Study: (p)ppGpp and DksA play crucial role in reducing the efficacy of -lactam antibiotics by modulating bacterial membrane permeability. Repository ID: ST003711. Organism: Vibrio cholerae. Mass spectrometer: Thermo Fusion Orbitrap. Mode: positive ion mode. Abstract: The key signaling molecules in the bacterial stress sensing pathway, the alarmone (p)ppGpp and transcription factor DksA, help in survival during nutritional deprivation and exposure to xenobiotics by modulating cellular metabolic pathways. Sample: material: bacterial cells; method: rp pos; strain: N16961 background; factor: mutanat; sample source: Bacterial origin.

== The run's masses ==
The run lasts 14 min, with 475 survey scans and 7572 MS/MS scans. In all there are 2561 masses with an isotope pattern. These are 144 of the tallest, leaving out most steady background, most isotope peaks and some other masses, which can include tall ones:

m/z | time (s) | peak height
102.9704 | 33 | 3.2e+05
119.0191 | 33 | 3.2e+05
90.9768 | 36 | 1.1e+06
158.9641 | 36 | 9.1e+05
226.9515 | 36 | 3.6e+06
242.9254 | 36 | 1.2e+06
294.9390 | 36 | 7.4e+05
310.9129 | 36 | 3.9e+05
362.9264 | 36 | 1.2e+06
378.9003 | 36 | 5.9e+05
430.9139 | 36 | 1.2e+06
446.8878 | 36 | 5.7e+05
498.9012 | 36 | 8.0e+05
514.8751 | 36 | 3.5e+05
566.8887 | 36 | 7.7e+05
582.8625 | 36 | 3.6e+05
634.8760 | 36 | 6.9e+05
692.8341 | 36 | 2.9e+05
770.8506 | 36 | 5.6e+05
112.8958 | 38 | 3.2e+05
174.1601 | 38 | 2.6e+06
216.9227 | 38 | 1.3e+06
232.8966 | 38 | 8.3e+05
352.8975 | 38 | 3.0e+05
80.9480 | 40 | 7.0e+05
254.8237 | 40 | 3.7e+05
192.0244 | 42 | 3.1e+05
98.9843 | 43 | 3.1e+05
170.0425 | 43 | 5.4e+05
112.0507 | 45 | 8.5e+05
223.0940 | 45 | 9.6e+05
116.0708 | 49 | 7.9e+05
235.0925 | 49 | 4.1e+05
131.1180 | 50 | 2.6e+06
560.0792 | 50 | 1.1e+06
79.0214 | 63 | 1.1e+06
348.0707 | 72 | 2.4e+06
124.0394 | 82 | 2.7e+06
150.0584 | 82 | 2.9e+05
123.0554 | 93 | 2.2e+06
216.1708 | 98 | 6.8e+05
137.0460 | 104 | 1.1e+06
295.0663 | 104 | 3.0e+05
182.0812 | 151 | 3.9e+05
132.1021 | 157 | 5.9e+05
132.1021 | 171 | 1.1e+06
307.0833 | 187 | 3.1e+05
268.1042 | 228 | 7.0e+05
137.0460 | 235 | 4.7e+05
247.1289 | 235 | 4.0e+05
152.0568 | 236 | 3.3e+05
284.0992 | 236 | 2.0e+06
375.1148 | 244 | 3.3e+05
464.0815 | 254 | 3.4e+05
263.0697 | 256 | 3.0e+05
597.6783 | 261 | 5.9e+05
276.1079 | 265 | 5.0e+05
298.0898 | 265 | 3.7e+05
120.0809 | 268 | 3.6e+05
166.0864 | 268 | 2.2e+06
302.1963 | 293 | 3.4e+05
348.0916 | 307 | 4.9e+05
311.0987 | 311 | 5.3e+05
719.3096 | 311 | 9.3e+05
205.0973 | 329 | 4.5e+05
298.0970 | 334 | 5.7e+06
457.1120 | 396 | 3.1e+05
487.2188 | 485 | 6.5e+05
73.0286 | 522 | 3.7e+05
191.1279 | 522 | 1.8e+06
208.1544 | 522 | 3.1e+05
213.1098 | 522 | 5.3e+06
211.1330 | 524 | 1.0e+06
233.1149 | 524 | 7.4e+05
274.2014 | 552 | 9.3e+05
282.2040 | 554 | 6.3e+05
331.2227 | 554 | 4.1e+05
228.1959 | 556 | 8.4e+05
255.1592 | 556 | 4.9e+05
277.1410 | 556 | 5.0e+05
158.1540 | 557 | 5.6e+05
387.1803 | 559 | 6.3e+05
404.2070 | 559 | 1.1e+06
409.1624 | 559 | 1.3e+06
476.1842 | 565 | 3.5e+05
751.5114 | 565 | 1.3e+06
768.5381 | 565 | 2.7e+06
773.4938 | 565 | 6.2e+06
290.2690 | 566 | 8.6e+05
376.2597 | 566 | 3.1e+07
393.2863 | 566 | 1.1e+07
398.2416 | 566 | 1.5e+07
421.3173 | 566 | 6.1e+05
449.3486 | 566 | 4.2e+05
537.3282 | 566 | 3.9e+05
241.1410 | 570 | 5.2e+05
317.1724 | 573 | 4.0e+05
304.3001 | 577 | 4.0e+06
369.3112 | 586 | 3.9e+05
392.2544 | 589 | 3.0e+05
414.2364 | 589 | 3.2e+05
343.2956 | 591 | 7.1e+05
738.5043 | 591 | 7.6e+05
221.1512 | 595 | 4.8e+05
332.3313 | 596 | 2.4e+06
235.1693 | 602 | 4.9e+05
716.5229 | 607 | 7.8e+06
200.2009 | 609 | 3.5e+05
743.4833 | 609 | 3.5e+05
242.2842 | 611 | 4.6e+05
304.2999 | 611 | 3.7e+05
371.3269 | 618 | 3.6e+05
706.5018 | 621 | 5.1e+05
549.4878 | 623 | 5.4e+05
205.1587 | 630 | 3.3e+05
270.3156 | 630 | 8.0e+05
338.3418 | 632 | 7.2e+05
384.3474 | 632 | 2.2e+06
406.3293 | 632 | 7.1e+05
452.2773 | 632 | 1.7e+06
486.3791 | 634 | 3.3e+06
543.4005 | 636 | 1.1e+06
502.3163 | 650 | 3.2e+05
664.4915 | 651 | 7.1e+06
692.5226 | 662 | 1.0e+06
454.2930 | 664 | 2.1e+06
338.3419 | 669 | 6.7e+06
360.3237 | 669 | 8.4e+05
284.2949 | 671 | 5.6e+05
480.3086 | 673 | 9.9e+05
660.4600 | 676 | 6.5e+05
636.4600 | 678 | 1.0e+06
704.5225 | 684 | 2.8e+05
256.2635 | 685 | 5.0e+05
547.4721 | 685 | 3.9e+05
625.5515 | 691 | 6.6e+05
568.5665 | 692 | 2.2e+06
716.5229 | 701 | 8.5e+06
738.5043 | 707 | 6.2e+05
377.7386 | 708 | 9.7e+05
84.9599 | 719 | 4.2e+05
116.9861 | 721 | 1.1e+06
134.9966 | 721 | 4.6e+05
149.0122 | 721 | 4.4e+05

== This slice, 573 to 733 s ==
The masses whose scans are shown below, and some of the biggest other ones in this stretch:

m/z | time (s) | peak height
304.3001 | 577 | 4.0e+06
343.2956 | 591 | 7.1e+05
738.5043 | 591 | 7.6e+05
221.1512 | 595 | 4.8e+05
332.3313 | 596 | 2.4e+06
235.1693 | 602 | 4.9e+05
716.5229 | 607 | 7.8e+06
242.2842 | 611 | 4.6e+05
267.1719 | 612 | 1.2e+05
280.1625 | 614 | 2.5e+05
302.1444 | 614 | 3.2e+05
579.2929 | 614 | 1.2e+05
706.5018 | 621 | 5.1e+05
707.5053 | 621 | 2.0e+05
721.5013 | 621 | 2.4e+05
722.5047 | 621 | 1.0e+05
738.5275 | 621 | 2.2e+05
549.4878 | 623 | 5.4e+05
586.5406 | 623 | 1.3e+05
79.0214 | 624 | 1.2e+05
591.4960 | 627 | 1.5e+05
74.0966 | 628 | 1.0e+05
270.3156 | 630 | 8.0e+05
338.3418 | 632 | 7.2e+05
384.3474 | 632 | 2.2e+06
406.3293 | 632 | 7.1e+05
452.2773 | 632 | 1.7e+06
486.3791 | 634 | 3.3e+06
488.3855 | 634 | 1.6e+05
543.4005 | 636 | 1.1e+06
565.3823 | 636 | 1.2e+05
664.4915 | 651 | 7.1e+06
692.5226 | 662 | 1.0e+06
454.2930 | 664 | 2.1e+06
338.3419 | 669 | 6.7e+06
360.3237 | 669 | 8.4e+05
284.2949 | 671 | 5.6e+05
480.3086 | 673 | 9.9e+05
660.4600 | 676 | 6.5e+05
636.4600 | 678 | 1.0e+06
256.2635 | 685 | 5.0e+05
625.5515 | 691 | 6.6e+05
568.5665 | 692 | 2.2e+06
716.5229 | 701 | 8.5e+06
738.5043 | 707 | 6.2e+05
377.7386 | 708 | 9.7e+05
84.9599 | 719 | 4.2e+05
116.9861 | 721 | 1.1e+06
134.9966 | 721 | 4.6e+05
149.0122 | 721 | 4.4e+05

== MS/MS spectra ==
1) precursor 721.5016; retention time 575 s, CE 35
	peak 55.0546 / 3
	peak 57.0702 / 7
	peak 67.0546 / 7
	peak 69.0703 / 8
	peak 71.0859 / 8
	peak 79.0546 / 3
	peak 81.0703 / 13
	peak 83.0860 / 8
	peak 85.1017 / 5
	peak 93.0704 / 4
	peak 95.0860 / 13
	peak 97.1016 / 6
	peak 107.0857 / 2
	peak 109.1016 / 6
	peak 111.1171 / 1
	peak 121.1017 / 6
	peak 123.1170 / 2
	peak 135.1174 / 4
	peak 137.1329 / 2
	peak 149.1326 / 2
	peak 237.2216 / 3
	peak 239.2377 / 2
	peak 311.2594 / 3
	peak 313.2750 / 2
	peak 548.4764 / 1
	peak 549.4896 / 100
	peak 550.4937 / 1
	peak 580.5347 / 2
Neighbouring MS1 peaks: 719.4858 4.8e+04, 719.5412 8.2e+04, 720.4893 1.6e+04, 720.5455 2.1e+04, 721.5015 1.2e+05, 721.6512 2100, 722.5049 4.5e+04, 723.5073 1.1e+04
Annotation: C38H74O10P+; most likely C38H73O10P as [M+H]+. No structure assigned. Likely class: Glycerophospholipids.
Peak assignments:
  57.0702 C4H9+
  67.0546 C5H7+
  69.0703 C5H9+
  71.0859 C5H11+
  81.0703 C6H9+
  83.0860 C6H11+
  85.1017 C6H13+
  95.0860 C7H11+
  97.1016 C7H13+
  109.1016 C8H13+
  121.1017 C9H13+
  135.1174 C10H15+
  549.4896 C35H65O4+

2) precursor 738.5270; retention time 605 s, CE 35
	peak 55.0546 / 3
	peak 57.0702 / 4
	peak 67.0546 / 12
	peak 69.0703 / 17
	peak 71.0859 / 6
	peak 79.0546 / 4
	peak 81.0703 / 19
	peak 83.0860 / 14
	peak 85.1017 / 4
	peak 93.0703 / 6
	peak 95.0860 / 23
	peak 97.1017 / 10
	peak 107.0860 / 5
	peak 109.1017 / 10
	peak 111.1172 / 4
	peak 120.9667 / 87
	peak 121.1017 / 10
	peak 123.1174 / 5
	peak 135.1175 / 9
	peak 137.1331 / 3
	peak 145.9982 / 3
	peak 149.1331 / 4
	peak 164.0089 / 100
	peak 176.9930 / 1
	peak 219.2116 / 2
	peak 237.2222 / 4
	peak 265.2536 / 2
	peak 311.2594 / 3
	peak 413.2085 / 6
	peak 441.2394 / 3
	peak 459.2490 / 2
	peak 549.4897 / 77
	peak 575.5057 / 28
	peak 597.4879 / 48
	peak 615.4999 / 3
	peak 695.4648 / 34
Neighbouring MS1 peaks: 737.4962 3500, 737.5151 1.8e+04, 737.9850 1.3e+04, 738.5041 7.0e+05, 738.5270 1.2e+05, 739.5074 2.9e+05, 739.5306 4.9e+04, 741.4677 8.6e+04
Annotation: This mass peaks at the same time as that of scan 1, and together they fit one molecule, C38H73O10P, as [M+H]+ there and [M+NH4]+ here. The ion is then C38H77NO10P+.
Peak assignments:
  67.0546 C5H7+
  69.0703 C5H9+
  71.0859 C5H11+
  81.0703 C6H9+
  83.0860 C6H11+
  93.0703 C7H9+
  95.0860 C7H11+
  97.1017 C7H13+
  107.0860 C8H11+
  109.1017 C8H13+
  121.1017 C9H13+
  123.1174 C9H15+
  135.1175 C10H15+
  237.2222 C16H29O+
  549.4897 C35H65O4+
  575.5057 C37H67O4+
  597.4879 C32H70O7P+

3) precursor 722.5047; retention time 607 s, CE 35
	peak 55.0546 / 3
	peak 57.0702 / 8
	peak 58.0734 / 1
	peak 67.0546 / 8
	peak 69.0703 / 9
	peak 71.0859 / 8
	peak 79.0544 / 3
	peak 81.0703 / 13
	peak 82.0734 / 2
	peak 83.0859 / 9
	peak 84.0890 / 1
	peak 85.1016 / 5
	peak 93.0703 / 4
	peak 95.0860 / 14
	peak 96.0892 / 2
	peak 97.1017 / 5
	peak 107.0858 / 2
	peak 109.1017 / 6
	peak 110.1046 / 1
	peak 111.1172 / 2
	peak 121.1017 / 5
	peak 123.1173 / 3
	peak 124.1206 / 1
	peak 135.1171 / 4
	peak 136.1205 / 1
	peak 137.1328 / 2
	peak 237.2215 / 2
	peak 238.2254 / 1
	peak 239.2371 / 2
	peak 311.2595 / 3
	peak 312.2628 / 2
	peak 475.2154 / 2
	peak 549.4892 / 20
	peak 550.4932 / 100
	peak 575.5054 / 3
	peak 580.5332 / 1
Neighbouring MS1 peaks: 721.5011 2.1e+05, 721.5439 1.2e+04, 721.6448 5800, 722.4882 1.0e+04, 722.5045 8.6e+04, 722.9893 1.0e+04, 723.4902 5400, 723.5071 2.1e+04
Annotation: Composition C38H74O10P+; not identified further. The selected precursor is its M+1 isotope peak.

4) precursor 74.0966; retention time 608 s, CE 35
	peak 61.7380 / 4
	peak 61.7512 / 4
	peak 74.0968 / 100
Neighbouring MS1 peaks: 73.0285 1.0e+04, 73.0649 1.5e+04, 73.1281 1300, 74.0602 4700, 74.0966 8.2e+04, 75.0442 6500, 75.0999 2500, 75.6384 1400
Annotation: Ion formula probably C4H12N+. A better scan would help confirm this.

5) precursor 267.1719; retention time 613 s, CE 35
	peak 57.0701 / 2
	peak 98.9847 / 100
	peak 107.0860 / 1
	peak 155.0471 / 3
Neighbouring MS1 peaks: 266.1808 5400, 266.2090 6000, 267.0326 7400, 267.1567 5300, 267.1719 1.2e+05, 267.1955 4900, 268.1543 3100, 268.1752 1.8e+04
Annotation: Likely Tributyl phosphate, CCCCOP(=O)(OCCCC)OCCCC (C12H27O4P, [M+H]+). Likely class: Organic phosphoric acids and derivatives.
Peak assignments:
  98.9847 H4O4P+
Chance of each structure for C12H27O4P [M+H]+:
  Tributyl phosphate, CCCCOP(=O)(OCCCC)OCCCC, p=0.75
  Triisobutyl phosphate, CC(C)COP(=O)(OCC(C)C)OCC(C)C, p=0.06
  other, p=0.19

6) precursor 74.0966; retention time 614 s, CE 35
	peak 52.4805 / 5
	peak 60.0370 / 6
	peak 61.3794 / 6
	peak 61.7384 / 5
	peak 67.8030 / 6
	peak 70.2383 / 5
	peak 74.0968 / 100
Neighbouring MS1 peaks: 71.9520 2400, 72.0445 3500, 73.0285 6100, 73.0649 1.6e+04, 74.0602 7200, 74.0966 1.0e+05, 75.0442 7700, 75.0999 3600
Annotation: Ion formula probably C4H12N+. A better scan would help confirm this.

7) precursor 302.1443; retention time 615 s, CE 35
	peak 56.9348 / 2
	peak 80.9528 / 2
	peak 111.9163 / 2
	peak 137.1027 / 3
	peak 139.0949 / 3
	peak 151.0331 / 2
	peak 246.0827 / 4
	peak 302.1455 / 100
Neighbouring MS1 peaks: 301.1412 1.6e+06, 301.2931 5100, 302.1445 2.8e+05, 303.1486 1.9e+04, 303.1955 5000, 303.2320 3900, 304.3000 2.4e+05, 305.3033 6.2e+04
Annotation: Ion formula probably C16H22NaO4+. The selected precursor is its M+1 isotope peak.

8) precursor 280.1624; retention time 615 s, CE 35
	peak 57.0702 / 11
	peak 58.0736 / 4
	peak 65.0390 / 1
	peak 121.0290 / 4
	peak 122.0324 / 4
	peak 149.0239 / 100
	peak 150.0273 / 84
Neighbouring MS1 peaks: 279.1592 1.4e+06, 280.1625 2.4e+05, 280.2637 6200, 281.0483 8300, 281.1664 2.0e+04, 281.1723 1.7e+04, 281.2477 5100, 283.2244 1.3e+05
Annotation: C16H23O4+; most likely C16H22O4 as [M+H]+. No structure assigned. Likely class: Benzene and substituted derivatives. The selected precursor is its M+1 isotope peak.

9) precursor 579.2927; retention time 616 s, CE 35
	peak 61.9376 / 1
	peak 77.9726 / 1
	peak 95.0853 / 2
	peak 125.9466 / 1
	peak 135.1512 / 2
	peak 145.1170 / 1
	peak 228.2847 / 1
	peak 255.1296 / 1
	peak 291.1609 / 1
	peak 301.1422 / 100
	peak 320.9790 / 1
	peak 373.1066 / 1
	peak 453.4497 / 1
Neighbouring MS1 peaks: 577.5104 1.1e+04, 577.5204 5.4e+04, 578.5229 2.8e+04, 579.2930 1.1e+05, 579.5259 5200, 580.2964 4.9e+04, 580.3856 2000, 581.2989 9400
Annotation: Ion formula probably C32H44NaO8+. A better scan would help confirm this.
Peak assignments:
  301.1422 C16H22NaO4+

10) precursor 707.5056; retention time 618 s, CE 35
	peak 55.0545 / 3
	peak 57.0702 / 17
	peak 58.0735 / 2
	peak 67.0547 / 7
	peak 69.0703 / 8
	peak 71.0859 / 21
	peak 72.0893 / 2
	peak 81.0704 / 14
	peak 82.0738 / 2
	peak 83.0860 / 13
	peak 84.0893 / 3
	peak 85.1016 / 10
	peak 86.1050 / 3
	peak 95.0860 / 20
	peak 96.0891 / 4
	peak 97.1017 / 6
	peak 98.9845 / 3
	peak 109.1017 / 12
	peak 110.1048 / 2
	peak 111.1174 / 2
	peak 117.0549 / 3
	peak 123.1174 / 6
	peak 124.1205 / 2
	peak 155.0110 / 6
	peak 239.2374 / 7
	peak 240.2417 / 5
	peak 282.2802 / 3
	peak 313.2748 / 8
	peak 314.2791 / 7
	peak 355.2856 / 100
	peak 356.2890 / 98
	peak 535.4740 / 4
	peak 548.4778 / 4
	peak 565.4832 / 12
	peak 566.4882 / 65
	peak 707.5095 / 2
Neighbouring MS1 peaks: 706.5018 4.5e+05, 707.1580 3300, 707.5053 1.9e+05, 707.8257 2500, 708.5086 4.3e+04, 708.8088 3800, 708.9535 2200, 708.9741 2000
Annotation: Ion formula probably C37H73NO9P+. Likely class: Glycerophospholipids. The selected precursor is its M+1 isotope peak.

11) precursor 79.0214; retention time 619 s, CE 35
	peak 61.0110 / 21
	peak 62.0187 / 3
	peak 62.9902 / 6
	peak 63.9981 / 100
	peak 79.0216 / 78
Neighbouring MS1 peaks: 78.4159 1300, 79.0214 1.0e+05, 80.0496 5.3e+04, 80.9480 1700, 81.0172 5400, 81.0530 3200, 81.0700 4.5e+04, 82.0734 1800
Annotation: Dimethyl sulfoxide, C[S+](C)[O-]; C2H6OS, [M+H]+. No standard was run.
Peak assignments:
  61.0110 C2H5S+ loss of H2O
  62.9902 CH3OS+ loss of CH4
  79.0216 precursor
Chance of each structure for C2H6OS [M+H]+:
  Dimethyl sulfoxide, C[S+](C)[O-], p=0.90
  other, p=0.10

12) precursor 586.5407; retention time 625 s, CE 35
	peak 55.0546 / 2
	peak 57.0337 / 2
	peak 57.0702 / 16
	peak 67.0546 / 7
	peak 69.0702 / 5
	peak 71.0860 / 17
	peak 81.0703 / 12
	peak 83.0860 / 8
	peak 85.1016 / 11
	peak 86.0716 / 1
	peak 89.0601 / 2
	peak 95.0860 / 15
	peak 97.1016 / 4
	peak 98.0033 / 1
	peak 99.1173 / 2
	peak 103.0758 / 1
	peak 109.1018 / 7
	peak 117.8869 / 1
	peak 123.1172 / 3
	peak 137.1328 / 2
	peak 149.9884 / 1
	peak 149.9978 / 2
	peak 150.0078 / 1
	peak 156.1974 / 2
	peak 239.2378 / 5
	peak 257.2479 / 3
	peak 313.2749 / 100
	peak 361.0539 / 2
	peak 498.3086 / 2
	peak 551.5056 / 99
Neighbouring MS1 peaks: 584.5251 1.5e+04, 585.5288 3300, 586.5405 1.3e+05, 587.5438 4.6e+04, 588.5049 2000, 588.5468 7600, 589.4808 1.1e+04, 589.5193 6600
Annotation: [M+NH4]+ of DG 16:0_16:0, C35H68O5 (rule-based lipid annotation).
Peak assignments:
  57.0702 C4H9+
  67.0546 C5H7+
  69.0702 C5H9+
  71.0860 C5H11+
  81.0703 C6H9+
  83.0860 C6H11+
  85.1016 C6H13+
  95.0860 C7H11+
  97.1016 C7H13+
  109.1018 C8H13+
  239.2378 C16H31O+
  313.2749 C19H37O3+
  551.5056 C35H67O4+ loss of H2O + NH3

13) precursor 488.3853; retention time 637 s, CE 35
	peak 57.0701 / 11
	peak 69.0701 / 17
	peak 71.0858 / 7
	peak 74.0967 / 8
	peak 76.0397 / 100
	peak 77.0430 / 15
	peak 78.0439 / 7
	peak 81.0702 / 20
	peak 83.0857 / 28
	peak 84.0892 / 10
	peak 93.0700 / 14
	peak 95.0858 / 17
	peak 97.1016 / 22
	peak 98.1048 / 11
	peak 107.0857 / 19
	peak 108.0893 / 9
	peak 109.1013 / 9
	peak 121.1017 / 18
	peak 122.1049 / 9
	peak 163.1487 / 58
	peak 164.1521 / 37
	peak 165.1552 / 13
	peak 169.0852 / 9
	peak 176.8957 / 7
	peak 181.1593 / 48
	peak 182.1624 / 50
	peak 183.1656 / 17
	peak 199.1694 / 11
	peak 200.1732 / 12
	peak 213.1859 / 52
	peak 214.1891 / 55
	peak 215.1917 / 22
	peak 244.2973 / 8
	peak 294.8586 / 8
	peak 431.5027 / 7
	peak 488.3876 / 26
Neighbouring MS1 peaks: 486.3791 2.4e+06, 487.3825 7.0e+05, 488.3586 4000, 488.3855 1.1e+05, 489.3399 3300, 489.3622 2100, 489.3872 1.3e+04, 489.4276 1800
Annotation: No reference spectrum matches. Formula: undetermined. Low-mass fragments fit 163.1487 C12H19+, 121.1017 C9H13+, 109.1013 C8H13+, 107.0857 C8H11+, 97.1016 C7H13+, 95.0858 C7H11+, 93.0700 C7H9+, 83.0857 C6H11+, 81.0702 C6H9+, 76.0397 C2H6NO2+, 74.0967 C4H12N+, 71.0858 C5H11+, 69.0701 C5H9+, 57.0701 C4H9+.

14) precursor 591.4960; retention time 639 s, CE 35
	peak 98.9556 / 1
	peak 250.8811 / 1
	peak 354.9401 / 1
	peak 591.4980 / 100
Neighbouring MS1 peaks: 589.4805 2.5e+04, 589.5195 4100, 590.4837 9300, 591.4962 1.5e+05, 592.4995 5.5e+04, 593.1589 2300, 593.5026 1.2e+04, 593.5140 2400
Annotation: This mass peaks at the same time as that of scan 12, and the two masses fit one molecule, C35H68O5, as [M+NH4]+ there and [M+Na]+ here. That would make the ion C35H68NaO5+.

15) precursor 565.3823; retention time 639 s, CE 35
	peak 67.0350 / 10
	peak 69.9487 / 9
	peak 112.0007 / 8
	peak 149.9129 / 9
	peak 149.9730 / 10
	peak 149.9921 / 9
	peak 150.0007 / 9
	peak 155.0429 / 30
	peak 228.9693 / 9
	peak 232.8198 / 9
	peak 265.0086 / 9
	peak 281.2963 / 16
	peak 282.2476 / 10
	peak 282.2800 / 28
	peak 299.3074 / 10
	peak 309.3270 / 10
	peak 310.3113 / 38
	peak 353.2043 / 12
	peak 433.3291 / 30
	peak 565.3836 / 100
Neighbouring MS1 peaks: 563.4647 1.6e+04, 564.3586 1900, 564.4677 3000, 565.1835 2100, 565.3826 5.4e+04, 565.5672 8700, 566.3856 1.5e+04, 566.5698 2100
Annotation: C29H54N2NaO7+; most likely C29H54N2O7 as [M+Na]+. No structure assigned. Likely class: Carboxylic acids and derivatives. This ion alone may not settle the call.
Peak assignments:
  112.0007 C2H3NNaO3+
  150.0007 CH5NNaO6+
  155.0429 C4H8N2NaO3+
  281.2963 C18H37N2+
  282.2800 C18H36NO+
  299.3074 C18H39N2O+
  309.3270 C20H41N2+
  310.3113 C20H40NO+
  433.3291 C22H45N2O6+
  565.3836 precursor

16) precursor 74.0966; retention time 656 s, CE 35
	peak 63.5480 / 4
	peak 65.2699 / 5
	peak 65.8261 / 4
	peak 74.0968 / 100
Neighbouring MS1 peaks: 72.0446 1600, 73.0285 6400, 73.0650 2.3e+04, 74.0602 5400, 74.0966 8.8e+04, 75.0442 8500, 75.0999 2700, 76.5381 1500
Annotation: Composition C4H12N+; not identified further. Possibly formed in the source.

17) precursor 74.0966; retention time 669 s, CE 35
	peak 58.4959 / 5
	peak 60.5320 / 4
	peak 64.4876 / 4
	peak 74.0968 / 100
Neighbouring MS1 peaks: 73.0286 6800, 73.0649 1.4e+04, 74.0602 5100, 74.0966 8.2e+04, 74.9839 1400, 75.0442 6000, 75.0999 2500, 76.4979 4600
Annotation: Ion formula probably C4H12N+. A better scan would help confirm this.

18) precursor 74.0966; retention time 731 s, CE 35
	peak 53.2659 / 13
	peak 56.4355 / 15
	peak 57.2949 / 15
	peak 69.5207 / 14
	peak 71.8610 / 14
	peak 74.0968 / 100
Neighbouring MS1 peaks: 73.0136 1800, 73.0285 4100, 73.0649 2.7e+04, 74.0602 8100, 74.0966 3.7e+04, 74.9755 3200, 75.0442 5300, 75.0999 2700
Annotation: Ion formula probably C4H12N+. A better scan would help confirm this.

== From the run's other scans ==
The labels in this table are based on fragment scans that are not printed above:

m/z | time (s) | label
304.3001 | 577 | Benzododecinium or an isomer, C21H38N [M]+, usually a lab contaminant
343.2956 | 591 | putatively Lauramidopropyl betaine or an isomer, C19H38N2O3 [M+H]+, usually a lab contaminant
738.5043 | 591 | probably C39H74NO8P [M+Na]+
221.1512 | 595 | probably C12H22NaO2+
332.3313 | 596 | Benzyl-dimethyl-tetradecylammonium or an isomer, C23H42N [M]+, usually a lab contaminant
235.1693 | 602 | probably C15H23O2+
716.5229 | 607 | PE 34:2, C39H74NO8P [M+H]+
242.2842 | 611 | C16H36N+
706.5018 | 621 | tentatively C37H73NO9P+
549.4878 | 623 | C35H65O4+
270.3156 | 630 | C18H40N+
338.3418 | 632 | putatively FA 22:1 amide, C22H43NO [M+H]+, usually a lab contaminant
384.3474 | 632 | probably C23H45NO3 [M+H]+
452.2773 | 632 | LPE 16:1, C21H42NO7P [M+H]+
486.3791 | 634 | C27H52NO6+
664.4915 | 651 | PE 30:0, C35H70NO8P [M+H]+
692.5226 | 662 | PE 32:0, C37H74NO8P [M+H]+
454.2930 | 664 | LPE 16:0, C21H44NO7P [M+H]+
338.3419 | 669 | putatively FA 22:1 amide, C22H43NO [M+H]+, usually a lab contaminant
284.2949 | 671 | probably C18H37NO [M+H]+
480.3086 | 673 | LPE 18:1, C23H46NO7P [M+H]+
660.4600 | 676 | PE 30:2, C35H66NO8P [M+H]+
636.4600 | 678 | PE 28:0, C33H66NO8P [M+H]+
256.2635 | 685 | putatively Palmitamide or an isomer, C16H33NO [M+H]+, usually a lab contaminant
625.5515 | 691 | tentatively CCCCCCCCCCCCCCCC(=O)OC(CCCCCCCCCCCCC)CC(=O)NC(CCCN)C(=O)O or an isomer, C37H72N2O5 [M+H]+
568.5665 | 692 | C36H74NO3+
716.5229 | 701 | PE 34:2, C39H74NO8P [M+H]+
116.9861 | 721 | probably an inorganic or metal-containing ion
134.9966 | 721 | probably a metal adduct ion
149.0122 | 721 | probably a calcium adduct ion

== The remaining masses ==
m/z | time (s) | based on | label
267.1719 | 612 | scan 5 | likely Tributyl phosphate, C12H27O4P [M+H]+, usually a lab contaminant
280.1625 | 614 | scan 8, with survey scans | probably an isotope peak of 279.1592
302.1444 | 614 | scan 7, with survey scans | probably an isotope peak of 301.1411
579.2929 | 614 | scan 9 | tentatively C32H44NaO8+
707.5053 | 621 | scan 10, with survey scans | probably an isotope peak of 706.5018
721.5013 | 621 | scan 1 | probably C38H73O10P [M+H]+
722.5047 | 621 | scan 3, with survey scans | probably an isotope peak of 721.5013
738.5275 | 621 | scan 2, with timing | probably [M+NH4]+ of the molecule that gives 721.5013 (C38H73O10P)
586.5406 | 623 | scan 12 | DG 16:0_16:0, C35H68O5 [M+NH4]+
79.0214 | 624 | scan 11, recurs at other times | Dimethyl sulfoxide, C2H6OS [M+H]+, usually a lab contaminant (perhaps background, or a peak's tail)
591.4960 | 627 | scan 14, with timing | probably [M+Na]+ of the molecule that gives 586.5406 (DG 16:0_16:0)
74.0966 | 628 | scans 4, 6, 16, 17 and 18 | tentatively C4H12N+
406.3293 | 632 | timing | probably [M+Na]+ of the molecule that gives 384.3474 (C23H45NO3)
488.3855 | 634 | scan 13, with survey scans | probably an isotope peak of 486.3791
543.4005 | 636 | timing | probably [M+H]+ of the molecule that gives 565.3823 (C29H54N2O7)
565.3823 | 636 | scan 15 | probably C29H54N2O7 [M+Na]+
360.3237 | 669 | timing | probably [M+Na]+ of the molecule that gives 338.3419 (putatively FA 22:1 amide), usually a lab contaminant
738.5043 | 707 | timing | probably [M+Na]+ of the molecule that gives 716.5229 (PE 34:2)
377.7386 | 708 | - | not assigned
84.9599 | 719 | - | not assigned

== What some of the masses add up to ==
- At 621 s, 2 masses probably come from one molecule, C38H73O10P: 721.5013 [M+H]+ and 738.5275 [M+NH4]+.
- At 623 s, 2 masses probably come from one molecule, DG 16:0_16:0 (C35H68O5): 586.5406 [M+NH4]+ and 591.4960 [M+Na]+.
- At 632 s, 2 masses probably come from one molecule, C23H45NO3: 384.3474 [M+H]+ and 406.3293 [M+Na]+.
- At 636 s, 2 masses probably come from one molecule, C29H54N2O7: 565.3823 [M+Na]+ and 543.4005 [M+H]+.
- At 669 s, 2 masses probably come from one molecule, putatively FA 22:1 amide (C22H43NO), usually a lab contaminant: 338.3419 [M+H]+ and 360.3237 [M+Na]+.
- At 701 s, 2 masses probably come from one molecule, PE 34:2 (C39H74NO8P): 716.5229 [M+H]+ and 738.5043 [M+Na]+.